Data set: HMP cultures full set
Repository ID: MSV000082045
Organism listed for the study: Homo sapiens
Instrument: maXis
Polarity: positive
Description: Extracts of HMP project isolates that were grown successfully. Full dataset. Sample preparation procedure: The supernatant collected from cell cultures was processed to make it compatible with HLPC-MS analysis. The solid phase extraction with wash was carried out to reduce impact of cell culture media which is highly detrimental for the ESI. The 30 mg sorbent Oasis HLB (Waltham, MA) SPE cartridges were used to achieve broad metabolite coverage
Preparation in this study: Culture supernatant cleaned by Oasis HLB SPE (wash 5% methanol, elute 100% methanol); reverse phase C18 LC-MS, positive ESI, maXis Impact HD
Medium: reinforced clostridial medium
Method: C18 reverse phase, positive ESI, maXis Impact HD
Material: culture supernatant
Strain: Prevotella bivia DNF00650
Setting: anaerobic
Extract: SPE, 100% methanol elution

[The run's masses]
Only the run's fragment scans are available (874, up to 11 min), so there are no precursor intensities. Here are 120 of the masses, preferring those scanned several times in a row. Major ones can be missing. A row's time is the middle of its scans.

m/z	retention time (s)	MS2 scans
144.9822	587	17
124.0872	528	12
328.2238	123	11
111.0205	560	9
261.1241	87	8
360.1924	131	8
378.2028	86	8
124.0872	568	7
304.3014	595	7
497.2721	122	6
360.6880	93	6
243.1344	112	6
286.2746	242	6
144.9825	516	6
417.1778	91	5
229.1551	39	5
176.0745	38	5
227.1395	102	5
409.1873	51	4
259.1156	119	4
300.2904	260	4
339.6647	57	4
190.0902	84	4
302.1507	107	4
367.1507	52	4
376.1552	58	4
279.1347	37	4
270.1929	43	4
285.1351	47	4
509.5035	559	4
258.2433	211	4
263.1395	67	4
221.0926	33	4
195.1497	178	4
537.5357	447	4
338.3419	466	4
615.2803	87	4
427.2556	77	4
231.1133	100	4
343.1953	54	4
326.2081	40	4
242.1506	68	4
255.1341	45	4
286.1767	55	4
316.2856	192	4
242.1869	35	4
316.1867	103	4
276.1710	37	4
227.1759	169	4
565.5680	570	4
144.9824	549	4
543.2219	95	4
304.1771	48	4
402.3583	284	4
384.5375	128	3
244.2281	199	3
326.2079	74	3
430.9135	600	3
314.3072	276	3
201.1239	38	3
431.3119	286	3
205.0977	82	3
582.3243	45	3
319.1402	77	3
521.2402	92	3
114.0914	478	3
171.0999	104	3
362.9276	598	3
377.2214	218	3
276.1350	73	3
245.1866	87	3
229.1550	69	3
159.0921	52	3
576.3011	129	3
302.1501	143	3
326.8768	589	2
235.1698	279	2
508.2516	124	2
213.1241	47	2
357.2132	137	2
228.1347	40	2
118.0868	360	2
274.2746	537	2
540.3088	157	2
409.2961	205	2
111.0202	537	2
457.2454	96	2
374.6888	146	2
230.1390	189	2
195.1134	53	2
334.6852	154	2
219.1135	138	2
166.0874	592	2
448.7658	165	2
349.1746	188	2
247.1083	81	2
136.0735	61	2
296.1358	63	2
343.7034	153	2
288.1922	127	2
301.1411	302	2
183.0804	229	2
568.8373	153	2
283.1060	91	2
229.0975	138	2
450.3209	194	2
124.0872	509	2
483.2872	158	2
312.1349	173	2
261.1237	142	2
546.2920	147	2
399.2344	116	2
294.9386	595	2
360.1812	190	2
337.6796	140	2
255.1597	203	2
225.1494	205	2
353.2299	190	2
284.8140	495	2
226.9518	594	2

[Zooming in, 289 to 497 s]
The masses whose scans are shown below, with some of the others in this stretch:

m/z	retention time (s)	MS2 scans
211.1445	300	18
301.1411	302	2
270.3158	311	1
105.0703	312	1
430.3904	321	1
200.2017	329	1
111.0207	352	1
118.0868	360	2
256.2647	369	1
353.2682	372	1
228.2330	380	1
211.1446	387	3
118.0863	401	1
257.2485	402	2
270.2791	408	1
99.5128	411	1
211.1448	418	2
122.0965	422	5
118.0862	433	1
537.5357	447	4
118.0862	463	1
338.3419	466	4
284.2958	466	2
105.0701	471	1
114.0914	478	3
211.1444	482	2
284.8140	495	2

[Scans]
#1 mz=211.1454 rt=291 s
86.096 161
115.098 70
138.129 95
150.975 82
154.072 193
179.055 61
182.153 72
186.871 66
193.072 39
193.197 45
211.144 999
Composition C11H19N2O2+; not identified further. This scan alone may not settle the call.

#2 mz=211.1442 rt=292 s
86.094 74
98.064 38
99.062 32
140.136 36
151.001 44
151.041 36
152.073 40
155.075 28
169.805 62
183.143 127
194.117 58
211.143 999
C11H19N2O2+; most likely C11H18N2O2 as [M+H]+. No structure assigned.

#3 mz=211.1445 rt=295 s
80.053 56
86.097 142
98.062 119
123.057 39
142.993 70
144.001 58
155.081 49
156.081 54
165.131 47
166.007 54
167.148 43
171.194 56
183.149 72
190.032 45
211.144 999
C11H19N2O2+; most likely C11H18N2O2 as [M+H]+. No structure assigned.

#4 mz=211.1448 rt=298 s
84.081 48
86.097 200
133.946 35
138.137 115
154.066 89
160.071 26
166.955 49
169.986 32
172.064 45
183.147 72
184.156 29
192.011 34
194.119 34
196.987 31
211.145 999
C11H19N2O2+; most likely C11H18N2O2 as [M+H]+. No structure assigned.

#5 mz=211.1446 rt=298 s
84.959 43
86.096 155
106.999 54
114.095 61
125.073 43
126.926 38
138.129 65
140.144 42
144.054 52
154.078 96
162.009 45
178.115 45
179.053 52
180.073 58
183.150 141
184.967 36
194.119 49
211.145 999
Tentatively Cyclo(proline-leucine), CC(C)CC1NC(=O)C2CCCN2C1=O or a related isomer (C11H18N2O2, [M+H]+).

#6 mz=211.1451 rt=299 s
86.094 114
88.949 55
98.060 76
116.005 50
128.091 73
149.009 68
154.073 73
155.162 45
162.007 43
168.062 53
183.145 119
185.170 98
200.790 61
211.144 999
Composition C11H19N2O2+; not identified further. This scan alone may not settle the call.

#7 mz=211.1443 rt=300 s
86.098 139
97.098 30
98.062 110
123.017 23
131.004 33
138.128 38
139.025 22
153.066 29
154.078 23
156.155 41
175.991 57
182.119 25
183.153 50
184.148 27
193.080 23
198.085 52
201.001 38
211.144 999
Tentative composition C11H19N2O2+.

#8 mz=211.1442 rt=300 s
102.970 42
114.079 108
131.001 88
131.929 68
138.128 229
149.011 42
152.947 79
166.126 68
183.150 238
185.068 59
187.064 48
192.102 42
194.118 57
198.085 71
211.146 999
Precursor loses CO to 183.150. Candidate ion formulas, none certain: C11H19N2O2+, score 0.88. Top candidate: [M+H]+ of C11H18N2O2. Under C11H19N2O2+: fragments: 194.118 C11H16NO2+, 183.150 C10H19N2O+, 138.128 C9H16N+.

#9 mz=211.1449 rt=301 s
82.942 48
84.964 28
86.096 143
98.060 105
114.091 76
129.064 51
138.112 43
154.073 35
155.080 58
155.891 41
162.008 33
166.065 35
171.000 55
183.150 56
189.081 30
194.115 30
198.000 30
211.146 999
Precursor loses CO to 183.150. Small ions: 86.096 C5H12N+. Commonly read as 86.096 (leucine or isoleucine immonium), though other structures fit. Candidate ion formulas, none certain: C11H19N2O2+, score 0.46.

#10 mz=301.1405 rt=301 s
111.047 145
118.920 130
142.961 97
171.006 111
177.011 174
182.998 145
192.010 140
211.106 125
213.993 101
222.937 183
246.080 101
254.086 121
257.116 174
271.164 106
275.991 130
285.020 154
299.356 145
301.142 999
Tentative composition C16H22NaO4+. This scan alone may not settle the call. Some main peaks are unassigned, so the spectrum may be mixed.

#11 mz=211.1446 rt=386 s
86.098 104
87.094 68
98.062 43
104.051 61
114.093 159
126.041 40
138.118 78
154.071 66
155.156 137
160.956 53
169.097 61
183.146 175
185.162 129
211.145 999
Composition C11H19N2O2+; not identified further.

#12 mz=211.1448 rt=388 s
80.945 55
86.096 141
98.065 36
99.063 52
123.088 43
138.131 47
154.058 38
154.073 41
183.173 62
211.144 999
C11H19N2O2+; most likely C11H18N2O2 as [M+H]+. No structure assigned.

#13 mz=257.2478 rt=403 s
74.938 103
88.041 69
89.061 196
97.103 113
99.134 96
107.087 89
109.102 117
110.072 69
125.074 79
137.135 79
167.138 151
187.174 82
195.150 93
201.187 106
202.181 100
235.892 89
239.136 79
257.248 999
Tentative composition C16H33O2+.

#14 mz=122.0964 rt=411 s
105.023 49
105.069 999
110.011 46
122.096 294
Tentative composition C8H12N+. This scan alone may not settle the call. Estimated probability 0.85.
Fragment ions: 122.096 = C8H12N+ (precursor); 105.069 = C8H9+ loss of NH3

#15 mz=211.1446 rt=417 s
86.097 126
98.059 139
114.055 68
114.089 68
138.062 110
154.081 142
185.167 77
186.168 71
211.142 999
C11H19N2O2+; most likely C11H18N2O2 as [M+H]+. No structure assigned.

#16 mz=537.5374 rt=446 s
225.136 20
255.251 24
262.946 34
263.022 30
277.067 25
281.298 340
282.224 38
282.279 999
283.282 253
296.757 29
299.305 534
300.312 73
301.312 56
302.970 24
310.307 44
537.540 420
Tentatively N-[2-(hexadecanoylamino)ethyl]hexadecanamide, CCCCCCCCCCCCCCCC(=O)NCCNC(=O)CCCCCCCCCCCCCCC or a related isomer (C34H68N2O2, [M+H]+). This scan alone may not settle the call. Estimated probability 0.63.
Fragment ions: 537.540 = C34H69N2O2+ (precursor); 310.307 = C20H40NO+; 299.305 = C18H39N2O+; 282.279 = C18H36NO+

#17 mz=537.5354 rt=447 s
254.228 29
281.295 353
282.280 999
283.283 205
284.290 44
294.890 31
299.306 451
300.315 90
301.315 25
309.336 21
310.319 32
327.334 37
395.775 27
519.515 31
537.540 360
Tentatively N-[2-(hexadecanoylamino)ethyl]hexadecanamide, CCCCCCCCCCCCCCCC(=O)NCCNC(=O)CCCCCCCCCCCCCCC or a related isomer (C34H68N2O2, [M+H]+). Estimated probability 0.65.
Fragment ions: 299.306 = C18H39N2O+; 282.280 = C18H36NO+; 281.295 = C18H37N2+

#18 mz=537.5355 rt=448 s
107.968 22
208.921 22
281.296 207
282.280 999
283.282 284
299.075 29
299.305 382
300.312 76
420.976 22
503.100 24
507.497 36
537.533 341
Tentatively N-[2-(hexadecanoylamino)ethyl]hexadecanamide, CCCCCCCCCCCCCCCC(=O)NCCNC(=O)CCCCCCCCCCCCCCC or a related isomer (C34H68N2O2, [M+H]+). Estimated probability 0.66. Likely class: Fatty Acyls.
Fragment ions: 537.533 = C34H69N2O2+ (precursor); 299.305 = C18H39N2O+; 282.280 = C18H36NO+; 281.296 = C18H37N2+

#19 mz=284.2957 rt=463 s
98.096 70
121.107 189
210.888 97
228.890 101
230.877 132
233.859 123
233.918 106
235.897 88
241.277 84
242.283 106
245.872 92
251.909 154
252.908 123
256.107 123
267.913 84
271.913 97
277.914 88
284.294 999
Tentative composition C18H38NO+.

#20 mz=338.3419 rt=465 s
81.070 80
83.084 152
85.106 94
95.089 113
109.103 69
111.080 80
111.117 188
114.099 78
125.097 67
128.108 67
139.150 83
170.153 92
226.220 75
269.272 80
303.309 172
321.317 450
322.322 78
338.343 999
Composition C22H44NO+; not identified further.

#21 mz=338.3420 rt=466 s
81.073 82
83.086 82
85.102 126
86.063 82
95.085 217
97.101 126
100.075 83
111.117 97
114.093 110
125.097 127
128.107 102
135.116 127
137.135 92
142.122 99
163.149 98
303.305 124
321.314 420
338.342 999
Tentatively the lipid FA 22:1 amide (C22H43NO, [M+H]+). Estimated probability 0.52.
Fragment ions: 338.342 = C22H44NO+ (precursor); 321.314 = C22H41O+ loss of NH3; 303.305 = C22H39+ loss of H2O + NH3; 142.122 = C8H16NO+ loss of C14H28; 135.116 = C10H15+; 128.107 = C7H14NO+; 125.097 = C8H13O+; 111.117 = C8H15+; 100.075 = C5H10NO+; 97.101 = C7H13+; 95.085 = C7H11+; 85.102 = C6H13+; 83.086 = C6H11+

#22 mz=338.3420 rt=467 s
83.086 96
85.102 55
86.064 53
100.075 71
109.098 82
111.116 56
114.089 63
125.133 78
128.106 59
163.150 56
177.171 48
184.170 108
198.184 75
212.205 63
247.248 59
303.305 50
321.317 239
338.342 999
Tentatively the lipid FA 22:1 amide (C22H43NO, [M+H]+).

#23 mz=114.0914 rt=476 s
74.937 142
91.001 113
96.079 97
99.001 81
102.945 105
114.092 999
Composition C6H12NO+; not identified further.

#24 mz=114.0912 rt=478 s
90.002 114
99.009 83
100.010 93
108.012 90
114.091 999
Tentative composition C6H12NO+. This scan alone may not settle the call.

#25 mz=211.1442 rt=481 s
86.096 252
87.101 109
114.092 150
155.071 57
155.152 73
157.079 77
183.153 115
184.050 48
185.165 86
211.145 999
Small ions: 114.092 C6H12NO+, 86.096 C5H12N+. Commonly read as 86.096 (leucine or isoleucine immonium), though other structures fit.

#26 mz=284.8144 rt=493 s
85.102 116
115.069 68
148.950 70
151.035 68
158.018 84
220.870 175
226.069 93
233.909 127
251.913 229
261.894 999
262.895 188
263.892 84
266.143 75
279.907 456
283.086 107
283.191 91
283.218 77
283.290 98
No confident match or formula.

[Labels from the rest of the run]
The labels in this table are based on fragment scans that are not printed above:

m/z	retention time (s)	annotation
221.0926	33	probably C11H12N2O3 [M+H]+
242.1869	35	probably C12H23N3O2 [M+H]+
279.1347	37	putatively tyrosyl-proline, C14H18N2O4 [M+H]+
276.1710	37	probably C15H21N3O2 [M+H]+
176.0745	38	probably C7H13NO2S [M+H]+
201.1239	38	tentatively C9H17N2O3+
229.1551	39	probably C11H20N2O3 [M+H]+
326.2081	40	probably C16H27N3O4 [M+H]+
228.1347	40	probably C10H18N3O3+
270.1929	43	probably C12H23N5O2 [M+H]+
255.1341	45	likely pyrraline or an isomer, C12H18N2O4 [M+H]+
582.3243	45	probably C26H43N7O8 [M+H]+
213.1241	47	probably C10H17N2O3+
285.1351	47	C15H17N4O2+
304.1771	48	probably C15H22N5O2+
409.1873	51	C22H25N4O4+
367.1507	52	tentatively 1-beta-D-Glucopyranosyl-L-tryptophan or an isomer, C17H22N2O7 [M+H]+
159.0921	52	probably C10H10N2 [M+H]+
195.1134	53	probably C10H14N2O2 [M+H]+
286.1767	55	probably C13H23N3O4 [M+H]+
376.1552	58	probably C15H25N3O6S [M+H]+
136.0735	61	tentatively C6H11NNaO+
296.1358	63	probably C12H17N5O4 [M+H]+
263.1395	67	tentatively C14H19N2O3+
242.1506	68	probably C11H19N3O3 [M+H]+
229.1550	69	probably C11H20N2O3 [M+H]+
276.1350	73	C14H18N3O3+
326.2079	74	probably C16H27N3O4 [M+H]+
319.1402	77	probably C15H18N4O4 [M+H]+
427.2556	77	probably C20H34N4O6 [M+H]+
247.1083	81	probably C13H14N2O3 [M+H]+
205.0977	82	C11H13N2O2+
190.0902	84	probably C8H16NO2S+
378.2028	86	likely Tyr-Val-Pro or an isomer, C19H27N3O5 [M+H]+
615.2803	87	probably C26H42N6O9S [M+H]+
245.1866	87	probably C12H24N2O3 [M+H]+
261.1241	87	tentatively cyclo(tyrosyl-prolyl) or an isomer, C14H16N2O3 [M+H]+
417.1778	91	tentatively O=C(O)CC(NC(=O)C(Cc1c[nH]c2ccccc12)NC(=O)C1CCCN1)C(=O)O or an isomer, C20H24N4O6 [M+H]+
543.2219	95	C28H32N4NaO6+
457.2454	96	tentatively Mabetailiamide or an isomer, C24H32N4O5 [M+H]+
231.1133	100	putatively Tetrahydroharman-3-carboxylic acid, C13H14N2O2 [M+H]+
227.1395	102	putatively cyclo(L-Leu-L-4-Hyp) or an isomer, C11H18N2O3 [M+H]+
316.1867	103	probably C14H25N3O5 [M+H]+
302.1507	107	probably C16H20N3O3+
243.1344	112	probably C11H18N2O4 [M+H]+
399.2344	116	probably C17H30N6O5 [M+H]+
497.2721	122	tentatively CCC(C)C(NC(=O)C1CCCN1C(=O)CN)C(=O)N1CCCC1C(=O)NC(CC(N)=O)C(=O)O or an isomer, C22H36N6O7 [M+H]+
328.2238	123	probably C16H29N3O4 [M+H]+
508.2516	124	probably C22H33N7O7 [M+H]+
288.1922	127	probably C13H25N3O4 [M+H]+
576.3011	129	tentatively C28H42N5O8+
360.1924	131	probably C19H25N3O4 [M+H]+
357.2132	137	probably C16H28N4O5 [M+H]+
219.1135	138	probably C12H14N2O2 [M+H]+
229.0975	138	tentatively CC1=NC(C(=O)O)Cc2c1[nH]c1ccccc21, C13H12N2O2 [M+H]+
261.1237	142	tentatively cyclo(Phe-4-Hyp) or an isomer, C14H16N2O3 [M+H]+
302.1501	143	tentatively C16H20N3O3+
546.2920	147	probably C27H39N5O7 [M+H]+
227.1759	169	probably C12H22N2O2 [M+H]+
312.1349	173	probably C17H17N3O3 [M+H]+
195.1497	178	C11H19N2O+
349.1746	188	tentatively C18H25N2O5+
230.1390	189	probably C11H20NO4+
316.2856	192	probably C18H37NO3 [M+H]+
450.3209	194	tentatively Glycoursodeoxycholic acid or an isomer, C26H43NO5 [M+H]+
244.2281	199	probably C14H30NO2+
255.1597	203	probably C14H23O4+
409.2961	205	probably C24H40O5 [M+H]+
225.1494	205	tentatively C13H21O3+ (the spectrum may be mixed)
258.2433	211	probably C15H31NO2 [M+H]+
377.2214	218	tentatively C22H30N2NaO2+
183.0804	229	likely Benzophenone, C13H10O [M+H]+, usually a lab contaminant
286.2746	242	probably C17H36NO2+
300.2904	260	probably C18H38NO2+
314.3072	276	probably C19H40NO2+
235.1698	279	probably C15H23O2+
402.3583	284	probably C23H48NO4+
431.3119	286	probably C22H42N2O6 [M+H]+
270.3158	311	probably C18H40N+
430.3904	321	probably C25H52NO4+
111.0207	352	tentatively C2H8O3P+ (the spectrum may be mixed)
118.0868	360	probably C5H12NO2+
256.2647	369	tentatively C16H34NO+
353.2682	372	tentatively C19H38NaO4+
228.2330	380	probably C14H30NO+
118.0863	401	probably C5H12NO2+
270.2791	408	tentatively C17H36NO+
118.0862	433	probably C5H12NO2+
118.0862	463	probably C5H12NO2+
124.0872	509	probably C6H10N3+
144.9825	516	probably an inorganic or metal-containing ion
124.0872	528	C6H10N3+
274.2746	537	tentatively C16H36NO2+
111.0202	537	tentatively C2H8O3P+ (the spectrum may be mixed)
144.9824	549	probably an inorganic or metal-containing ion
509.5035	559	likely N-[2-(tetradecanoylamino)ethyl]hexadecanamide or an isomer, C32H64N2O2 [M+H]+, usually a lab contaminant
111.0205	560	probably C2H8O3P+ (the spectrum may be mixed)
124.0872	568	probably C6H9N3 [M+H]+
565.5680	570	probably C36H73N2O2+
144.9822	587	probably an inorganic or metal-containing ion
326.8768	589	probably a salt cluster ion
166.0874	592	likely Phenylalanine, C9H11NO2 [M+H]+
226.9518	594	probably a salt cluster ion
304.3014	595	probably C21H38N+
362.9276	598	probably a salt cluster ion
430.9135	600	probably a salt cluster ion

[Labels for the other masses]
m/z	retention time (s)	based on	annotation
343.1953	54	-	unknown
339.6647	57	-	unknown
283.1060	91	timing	probably [M+Na]+ of the molecule that gives 261.1241 (tentatively cyclo(tyrosyl-prolyl) or an isomer)
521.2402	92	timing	probably [2M+H]+ of the molecule that gives 261.1241 (tentatively cyclo(tyrosyl-prolyl) or an isomer)
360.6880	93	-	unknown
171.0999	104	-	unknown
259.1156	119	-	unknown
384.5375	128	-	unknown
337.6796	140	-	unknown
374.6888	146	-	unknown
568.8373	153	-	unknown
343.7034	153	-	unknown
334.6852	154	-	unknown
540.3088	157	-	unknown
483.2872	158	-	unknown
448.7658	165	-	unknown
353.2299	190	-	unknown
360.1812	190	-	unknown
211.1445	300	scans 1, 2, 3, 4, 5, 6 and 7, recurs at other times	tentatively Cyclo(proline-leucine) or an isomer, C11H18N2O2 [M+H]+ (perhaps background, or a peak's tail)
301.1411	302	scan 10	tentatively C16H22NaO4+ (the spectrum may be mixed)
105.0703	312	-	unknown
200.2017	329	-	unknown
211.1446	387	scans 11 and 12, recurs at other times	probably C11H18N2O2 [M+H]+ (perhaps background, or a peak's tail)
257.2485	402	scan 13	tentatively C16H33O2+
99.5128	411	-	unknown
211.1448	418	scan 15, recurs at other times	probably C11H18N2O2 [M+H]+ (perhaps background, or a peak's tail)
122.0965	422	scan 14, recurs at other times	tentatively C8H12N+ (perhaps background, or a peak's tail)
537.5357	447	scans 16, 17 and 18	tentatively N-[2-(hexadecanoylamino)ethyl]hexadecanamide or an isomer, C34H68N2O2 [M+H]+, usually a lab contaminant
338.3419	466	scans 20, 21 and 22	tentatively FA 22:1 amide, C22H43NO [M+H]+, usually a lab contaminant
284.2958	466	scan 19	tentatively C18H38NO+
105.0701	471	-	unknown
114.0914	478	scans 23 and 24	probably C6H12NO+
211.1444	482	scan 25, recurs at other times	unknown (perhaps background, or a peak's tail)
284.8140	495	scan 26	unknown
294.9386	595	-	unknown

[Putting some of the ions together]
- At 87 s, 3 masses probably come from one molecule, tentatively cyclo(tyrosyl-prolyl) or an isomer (C14H16N2O3): 261.1241 [M+H]+, 283.1060 [M+Na]+ and 521.2402 [2M+H]+.